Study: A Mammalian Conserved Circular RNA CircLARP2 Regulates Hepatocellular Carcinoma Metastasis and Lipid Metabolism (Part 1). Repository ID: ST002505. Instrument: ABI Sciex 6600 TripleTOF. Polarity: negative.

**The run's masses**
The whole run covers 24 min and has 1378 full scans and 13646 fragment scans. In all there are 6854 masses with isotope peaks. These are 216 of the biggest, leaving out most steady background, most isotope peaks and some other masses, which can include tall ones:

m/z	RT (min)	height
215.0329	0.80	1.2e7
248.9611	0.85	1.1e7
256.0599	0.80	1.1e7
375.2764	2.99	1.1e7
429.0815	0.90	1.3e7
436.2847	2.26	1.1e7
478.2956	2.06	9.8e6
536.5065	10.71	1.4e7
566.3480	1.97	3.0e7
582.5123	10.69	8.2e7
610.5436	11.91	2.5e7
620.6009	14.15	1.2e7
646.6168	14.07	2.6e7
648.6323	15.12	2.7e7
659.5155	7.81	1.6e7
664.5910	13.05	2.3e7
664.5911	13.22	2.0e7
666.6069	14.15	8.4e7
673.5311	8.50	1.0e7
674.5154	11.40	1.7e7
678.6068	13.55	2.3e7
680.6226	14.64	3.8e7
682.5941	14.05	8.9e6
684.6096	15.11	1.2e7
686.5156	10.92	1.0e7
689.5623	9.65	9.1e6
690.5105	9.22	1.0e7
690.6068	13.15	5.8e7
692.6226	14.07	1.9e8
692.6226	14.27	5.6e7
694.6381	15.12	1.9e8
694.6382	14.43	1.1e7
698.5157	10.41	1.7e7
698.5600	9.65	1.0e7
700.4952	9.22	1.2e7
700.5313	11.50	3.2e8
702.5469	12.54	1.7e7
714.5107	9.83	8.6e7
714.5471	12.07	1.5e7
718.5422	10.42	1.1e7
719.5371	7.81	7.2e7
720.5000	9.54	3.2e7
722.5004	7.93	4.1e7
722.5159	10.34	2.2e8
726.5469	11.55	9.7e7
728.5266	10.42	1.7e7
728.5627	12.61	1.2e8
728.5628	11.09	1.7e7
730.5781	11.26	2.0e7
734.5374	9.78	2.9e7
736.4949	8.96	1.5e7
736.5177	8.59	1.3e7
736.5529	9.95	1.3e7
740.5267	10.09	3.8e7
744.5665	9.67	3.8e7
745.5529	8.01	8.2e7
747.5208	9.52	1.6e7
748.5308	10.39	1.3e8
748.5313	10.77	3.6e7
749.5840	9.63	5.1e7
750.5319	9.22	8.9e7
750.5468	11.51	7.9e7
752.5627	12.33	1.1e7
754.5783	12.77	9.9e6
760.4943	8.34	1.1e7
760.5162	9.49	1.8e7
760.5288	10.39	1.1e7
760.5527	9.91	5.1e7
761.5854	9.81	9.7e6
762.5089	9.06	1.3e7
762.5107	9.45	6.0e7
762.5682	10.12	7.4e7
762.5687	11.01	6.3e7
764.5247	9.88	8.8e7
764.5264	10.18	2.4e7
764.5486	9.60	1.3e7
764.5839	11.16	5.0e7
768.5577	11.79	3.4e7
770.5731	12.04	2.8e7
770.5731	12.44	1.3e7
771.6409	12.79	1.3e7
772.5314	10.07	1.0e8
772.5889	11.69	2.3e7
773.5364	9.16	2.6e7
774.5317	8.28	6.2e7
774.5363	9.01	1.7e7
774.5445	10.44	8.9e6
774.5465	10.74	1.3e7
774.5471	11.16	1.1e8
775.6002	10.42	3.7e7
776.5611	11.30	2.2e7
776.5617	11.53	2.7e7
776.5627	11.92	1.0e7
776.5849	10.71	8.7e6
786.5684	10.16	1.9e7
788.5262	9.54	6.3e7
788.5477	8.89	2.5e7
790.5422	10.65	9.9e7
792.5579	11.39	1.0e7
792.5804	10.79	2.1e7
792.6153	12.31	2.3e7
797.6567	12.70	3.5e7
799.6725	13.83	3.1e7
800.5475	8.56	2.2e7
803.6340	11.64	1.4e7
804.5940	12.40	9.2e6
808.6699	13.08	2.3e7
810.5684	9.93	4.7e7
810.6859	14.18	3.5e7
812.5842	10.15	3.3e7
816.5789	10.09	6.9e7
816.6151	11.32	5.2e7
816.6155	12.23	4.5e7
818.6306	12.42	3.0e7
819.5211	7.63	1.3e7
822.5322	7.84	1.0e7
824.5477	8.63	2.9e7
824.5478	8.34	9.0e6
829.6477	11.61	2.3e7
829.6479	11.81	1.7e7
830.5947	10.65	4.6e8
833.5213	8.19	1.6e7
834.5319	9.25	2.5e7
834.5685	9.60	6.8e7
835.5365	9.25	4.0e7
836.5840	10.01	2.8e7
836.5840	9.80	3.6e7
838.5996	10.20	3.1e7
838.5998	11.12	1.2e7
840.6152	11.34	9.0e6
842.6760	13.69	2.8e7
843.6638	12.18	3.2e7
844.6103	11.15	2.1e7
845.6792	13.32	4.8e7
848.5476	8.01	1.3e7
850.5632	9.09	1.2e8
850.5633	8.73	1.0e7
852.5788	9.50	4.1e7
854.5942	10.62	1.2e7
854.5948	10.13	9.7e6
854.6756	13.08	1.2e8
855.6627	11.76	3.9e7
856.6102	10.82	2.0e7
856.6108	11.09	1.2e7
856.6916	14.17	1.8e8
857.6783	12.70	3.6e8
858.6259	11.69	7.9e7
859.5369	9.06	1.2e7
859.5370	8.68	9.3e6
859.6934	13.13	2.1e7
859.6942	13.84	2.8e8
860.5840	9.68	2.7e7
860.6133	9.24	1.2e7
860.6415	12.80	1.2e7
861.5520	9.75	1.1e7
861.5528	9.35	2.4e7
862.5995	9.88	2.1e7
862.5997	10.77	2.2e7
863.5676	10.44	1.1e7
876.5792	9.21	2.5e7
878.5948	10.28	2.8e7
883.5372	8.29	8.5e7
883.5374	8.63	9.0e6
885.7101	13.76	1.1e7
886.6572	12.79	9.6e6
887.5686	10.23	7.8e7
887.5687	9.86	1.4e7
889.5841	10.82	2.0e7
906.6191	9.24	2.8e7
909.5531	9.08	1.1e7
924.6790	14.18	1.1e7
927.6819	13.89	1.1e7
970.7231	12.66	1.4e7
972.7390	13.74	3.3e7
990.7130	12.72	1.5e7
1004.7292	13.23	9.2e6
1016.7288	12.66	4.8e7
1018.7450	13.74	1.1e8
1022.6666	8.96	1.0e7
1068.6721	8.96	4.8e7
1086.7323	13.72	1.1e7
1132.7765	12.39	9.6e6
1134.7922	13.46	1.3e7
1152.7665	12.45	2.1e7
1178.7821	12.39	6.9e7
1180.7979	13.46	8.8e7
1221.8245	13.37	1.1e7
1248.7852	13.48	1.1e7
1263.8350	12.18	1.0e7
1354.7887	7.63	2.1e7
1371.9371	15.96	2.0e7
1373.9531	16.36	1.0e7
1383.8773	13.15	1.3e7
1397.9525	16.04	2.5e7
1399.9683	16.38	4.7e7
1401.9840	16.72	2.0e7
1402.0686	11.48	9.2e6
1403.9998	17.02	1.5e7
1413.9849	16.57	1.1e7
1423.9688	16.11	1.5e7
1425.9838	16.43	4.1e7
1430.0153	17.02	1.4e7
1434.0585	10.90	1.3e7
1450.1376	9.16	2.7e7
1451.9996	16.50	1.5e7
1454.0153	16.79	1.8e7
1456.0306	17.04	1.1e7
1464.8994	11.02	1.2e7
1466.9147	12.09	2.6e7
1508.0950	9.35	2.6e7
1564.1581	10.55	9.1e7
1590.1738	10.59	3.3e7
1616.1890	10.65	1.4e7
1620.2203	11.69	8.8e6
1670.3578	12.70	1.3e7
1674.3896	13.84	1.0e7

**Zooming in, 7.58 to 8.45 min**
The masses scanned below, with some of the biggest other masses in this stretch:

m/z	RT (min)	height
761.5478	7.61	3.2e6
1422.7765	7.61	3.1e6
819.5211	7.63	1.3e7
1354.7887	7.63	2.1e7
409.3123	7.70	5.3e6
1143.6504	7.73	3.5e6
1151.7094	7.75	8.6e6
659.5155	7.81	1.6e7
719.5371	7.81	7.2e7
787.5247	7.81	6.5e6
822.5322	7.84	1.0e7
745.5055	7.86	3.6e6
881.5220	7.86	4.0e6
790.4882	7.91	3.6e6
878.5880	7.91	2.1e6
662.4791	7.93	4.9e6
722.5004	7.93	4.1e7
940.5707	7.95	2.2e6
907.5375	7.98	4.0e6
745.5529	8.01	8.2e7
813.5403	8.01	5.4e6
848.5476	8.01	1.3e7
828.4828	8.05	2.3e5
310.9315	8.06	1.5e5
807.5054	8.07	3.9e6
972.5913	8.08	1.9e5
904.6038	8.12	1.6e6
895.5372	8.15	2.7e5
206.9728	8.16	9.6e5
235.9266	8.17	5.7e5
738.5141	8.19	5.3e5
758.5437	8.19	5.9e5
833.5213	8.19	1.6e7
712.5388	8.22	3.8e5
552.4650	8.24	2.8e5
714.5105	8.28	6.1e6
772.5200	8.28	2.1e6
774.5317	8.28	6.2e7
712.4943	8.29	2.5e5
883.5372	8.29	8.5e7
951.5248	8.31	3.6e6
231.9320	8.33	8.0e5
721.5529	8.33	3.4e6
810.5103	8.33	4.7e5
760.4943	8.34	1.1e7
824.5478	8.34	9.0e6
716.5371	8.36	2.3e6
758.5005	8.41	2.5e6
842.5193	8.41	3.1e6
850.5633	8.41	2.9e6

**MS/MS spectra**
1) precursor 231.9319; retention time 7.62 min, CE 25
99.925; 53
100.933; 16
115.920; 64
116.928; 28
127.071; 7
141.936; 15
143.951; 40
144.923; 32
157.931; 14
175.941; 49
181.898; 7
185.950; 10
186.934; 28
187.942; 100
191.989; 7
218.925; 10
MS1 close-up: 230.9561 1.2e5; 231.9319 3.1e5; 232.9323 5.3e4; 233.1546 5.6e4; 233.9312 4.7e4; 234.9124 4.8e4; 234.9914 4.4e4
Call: Reads as inorganic or metal-containing ion. (p = 0.80)

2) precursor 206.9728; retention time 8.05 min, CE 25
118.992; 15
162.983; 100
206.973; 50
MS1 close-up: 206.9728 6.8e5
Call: Reads as inorganic or metal-containing ion. (p = 0.80)

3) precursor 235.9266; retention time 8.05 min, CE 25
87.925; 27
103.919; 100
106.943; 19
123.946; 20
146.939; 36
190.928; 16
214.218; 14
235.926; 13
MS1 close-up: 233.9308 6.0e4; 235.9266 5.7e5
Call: Reads as inorganic or metal-containing ion. (p = 0.80)

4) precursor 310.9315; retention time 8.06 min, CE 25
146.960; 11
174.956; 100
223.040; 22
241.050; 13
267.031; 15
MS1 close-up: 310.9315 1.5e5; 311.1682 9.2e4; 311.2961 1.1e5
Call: Reads as inorganic or metal-containing ion. This scan alone may not settle the call. (p = 0.78) The spectrum may be mixed.

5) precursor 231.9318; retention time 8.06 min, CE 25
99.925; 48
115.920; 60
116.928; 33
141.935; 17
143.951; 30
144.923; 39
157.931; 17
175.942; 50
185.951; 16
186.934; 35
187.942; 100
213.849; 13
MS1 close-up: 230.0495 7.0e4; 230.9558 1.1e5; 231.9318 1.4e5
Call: Reads as inorganic or metal-containing ion. (p = 0.80)

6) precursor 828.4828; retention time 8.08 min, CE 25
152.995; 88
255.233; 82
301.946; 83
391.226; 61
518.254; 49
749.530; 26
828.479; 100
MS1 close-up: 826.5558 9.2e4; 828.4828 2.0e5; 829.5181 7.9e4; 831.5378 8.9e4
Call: Composition C44H72NNaO10P-; not identified further. (p = 0.96). Likely class: Glycerophospholipids. This ion alone may not settle the call.
Annotated peaks: 828.479 = C44H72NNaO10P- (precursor) | 301.946 = C7H4NaO10P-• | 255.233 = C16H31O2-

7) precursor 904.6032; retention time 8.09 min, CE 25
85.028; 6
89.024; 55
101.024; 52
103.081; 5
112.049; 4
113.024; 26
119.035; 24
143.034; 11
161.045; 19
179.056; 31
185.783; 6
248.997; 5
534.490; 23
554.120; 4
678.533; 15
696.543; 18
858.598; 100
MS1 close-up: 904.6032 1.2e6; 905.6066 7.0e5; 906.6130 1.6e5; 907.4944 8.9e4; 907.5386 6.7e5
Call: Composition C47H86NO15-; not identified further. (p = 0.93). Likely class: Sphingolipids.
Annotated peaks: 858.598 = C46H84NO13- (CH2O2 lost) | 696.543 = C40H74NO8- | 678.533 = C40H72NO7- | 534.490 = C34H64NO3- | 179.056 = C6H11O6- | 161.045 = C6H9O5- | 143.034 = C6H7O4- | 119.035 = C4H7O4- | 101.024 = C4H5O3-

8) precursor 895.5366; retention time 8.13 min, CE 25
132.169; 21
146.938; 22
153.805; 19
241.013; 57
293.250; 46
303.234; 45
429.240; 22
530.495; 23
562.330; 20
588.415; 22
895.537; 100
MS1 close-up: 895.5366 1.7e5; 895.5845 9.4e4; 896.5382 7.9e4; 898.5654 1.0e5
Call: Level 3: PI 19:2_20:4 | C48H81O13P | [M-H]-. Chain lengths come from the fragments; sn-positions and double-bond positions are open.
Annotated peaks: 895.537 = C48H80O13P- (precursor) | 562.330 = C28H51O9P-• | 303.234 = C20H31O2- | 293.250 = C19H33O2- | 241.013 = C6H10O8P-

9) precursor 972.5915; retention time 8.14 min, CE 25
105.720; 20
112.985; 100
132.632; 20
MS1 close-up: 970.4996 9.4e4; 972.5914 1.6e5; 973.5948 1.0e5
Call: A weak lead: Hex2Cer 34:2;O2, C46H85NO13, [M+CF3COO]-. This ion alone may not settle the call. (p = 0.64).
Annotated peaks: 112.985 = C2F3O2-

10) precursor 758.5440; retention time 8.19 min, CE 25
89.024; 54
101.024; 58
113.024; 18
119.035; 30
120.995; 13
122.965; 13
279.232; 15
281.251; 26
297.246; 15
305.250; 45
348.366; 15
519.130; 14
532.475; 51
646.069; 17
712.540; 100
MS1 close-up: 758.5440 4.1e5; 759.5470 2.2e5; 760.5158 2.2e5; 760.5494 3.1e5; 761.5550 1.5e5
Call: Composition C41H76NO11-; not identified further. (p = 0.97).
Annotated peaks: 712.540 = C40H74NO9- (CH2O2 lost) | 532.475 = C34H62NO3- | 348.366 = C24H46N- | 305.250 = C20H33O2- | 119.035 = C4H7O4- | 113.024 = C5H5O3- | 101.024 = C4H5O3-

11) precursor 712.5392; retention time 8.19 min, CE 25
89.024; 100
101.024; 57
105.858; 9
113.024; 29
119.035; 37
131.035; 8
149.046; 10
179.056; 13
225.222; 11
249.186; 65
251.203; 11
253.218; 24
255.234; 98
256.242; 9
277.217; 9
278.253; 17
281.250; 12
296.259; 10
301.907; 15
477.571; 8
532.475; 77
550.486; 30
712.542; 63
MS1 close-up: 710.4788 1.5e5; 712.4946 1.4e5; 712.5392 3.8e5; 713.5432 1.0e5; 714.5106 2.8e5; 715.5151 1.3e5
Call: Comes out with scan 10, which has this ion among its fragments, so it may be a piece broken off in the ion source. Going by this scan only: Composition C40H74NO9-; not identified further. (p = 0.98). Likely class: Sphingolipids.
Annotated peaks: 712.542 = C40H74NO9- (precursor) | 550.486 = C34H64NO4- | 532.475 = C34H62NO3- | 296.259 = C18H34NO2- | 281.250 = C18H33O2- | 255.234 = C16H31O2- | 253.218 = C16H29O2- | 251.203 = C16H27O2- | 249.186 = C16H25O2- | 179.056 = C6H11O6- | 149.046 = C5H9O5- | 131.035 = C5H7O4- | 119.035 = C4H7O4-

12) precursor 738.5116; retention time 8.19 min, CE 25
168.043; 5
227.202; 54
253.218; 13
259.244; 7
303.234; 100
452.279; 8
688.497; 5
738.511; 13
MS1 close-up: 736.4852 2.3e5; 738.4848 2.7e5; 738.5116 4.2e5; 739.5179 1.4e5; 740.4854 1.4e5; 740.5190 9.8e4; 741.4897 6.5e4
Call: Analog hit: PE 38:4 | [M-H]- | delta -28.0313 | -C2H4. Ion C41H73NO8P-, neutral C41H74NO8P. The formula is firmer than the structure.
Annotated peaks: 738.511 = C41H73NO8P- (precursor) | 452.279 = C21H43NO7P- | 303.234 = C20H31O2- | 259.244 = C19H31- | 227.202 = C14H27O2-

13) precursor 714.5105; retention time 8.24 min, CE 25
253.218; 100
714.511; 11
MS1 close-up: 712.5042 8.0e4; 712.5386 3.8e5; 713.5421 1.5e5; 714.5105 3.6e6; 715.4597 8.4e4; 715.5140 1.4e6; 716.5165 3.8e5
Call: Ion C39H73NO8P-, likely [M-H]- of C39H74NO8P; structure open. (p = 0.99). Likely class: Glycerophospholipids.
Ranked candidates for C39H74NO8P [M-H]-: CCCCCCC=CCCCCCCCC(=O)OCC(COP(=O)(O)OCCN(C)C)OC(=O)CCCCCCCC=CCCCCCC, p=22% | none of these, p=78%
Annotated peaks: 714.511 = C39H73NO8P- (precursor) | 253.218 = C16H29O2-

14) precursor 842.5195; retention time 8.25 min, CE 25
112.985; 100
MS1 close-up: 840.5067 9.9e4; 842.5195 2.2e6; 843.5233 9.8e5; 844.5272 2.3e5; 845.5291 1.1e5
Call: Composition C42H78NNaO12P-; not identified further. This ion alone may not settle the call.

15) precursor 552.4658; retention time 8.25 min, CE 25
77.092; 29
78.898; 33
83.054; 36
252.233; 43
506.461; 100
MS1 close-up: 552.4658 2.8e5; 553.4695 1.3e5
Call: Composition C33H62NO5-; not identified further. (p = 0.93).
Annotated peaks: 506.461 = C32H60NO3- (CH2O2 lost) | 252.233 = C16H30NO-

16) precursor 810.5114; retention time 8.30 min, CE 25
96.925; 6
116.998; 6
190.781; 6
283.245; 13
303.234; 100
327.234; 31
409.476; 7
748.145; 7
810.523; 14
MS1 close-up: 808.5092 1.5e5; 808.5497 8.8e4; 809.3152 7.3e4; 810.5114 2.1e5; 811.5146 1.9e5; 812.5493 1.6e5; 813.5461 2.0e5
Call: Composition C47H73NO8P-; not identified further. (p = 1.00).
Annotated peaks: 327.234 = C22H31O2- | 303.234 = C20H31O2-

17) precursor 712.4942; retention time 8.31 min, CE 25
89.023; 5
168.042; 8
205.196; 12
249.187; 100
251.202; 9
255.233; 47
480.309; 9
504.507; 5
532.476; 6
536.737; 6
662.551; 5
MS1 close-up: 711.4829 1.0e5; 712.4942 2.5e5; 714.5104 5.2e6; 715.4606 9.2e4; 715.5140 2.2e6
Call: Likely the lipid PE 34:3 (C39H72NO8P, [M-H]-). (p = 0.86).
Annotated peaks: 532.476 = C34H62NO3- | 255.233 = C16H31O2- | 251.202 = C16H27O2- | 249.187 = C16H25O2- | 205.196 = C15H25-

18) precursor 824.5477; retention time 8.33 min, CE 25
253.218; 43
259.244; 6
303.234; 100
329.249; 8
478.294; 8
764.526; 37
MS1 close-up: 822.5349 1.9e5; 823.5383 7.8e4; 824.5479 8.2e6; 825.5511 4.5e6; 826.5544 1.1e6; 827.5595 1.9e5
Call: phosphatidylcholine; PC 16:1_20:4; C44H78NO8P; [M+HCOO]-.
Annotated peaks: 764.526 = C43H75NO8P- (C2H4O2 lost) | 478.294 = C23H45NO7P- | 329.249 = C22H33O2- | 303.234 = C20H31O2- | 259.244 = C19H31- | 253.218 = C16H29O2-

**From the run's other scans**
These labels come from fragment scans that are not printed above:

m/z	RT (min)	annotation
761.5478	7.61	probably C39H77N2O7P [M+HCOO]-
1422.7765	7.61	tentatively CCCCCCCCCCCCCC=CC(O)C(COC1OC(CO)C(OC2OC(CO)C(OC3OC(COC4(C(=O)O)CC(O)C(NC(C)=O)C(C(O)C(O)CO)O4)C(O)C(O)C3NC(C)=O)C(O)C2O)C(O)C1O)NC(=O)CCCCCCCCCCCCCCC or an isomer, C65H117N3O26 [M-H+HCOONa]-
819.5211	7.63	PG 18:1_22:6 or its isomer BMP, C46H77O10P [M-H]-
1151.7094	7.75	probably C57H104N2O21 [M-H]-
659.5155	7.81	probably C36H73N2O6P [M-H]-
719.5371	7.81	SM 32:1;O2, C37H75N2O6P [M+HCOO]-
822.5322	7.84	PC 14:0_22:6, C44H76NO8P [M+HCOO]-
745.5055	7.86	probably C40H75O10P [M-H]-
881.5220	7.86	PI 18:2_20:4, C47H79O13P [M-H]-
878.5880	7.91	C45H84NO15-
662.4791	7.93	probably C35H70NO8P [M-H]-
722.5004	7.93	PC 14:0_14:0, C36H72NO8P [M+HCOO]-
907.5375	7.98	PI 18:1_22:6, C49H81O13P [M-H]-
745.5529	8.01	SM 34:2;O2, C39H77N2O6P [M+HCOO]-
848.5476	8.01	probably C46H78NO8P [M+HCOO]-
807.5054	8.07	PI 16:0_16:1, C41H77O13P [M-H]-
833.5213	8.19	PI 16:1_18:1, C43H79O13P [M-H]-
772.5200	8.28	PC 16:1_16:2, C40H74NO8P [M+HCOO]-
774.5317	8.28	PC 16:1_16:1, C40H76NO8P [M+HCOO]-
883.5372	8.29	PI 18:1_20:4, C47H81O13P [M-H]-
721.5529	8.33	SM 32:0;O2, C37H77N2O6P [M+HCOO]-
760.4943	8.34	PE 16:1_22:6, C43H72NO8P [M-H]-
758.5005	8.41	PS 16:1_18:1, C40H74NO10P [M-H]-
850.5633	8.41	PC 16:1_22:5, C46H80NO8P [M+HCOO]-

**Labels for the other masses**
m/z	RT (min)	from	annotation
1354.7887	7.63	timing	probably [M-H]- of the molecule that gives 1422.7765 (C65H117N3O26)
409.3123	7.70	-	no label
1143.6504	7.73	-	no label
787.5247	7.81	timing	probably [M+HCOO+HCOONa]- of the molecule that gives 719.5371 (SM 32:1;O2)
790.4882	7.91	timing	probably [M+HCOO+HCOONa]- of the molecule that gives 722.5004 (PC 14:0_14:0)
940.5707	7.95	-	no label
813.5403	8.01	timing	probably [M+HCOO+HCOONa]- of the molecule that gives 745.5529 (SM 34:2;O2)
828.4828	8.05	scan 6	probably C44H72NNaO10P-
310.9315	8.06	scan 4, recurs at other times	probably an inorganic or metal-containing ion (perhaps background, or a peak's tail)
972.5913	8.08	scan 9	tentatively Hex2Cer 34:2;O2, C46H85NO13 [M+CF3COO]-
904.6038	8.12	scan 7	C47H86NO15-
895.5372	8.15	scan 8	PI 19:2_20:4, C48H81O13P [M-H]-
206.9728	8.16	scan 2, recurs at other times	probably an inorganic or metal-containing ion (perhaps background, or a peak's tail)
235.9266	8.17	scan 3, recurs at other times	probably an inorganic or metal-containing ion (perhaps background, or a peak's tail)
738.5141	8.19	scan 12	probably C41H74NO8P [M-H]-
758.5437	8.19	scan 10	C41H76NO11-
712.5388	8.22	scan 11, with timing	C40H74NO9-, probably an in-source fragment of the molecule that gives 758.5437 (C41H76NO11-)
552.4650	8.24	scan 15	C33H62NO5-
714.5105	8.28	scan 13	probably C39H74NO8P [M-H]-
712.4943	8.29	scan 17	likely PE 34:3, C39H72NO8P [M-H]-
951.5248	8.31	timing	probably [M-H+HCOONa]- of the molecule that gives 883.5372 (PI 18:1_20:4)
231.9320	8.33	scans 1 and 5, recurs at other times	probably an inorganic or metal-containing ion (perhaps background, or a peak's tail)
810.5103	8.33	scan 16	C47H73NO8P-
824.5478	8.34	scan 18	PC 16:1_20:4, C44H78NO8P [M+HCOO]-
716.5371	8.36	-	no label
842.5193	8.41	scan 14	probably C42H78NNaO12P-

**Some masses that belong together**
- At 7.61 min, 2 masses probably come from one molecule, tentatively CCCCCCCCCCCCCC=CC(O)C(COC1OC(CO)C(OC2OC(CO)C(OC3OC(COC4(C(=O)O)CC(O)C(NC(C)=O)C(C(O)C(O)CO)O4)C(O)C(O)C3NC(C)=O)C(O)C2O)C(O)C1O)NC(=O)CCCCCCCCCCCCCCC or an isomer (C65H117N3O26): 1422.7765 [M-H+HCOONa]- and 1354.7887 [M-H]-.
- At 7.81 min, 2 masses probably come from one molecule, SM 32:1;O2 (C37H75N2O6P): 719.5371 [M+HCOO]- and 787.5247 [M+HCOO+HCOONa]-.
- At 7.93 min, 2 masses probably come from one molecule, PC 14:0_14:0 (C36H72NO8P): 722.5004 [M+HCOO]- and 790.4882 [M+HCOO+HCOONa]-.
- At 8.01 min, 2 masses probably come from one molecule, SM 34:2;O2 (C39H77N2O6P): 745.5529 [M+HCOO]- and 813.5403 [M+HCOO+HCOONa]-.
- At 8.29 min, 2 masses probably come from one molecule, PI 18:1_20:4 (C47H81O13P): 883.5372 [M-H]- and 951.5248 [M-H+HCOONa]-.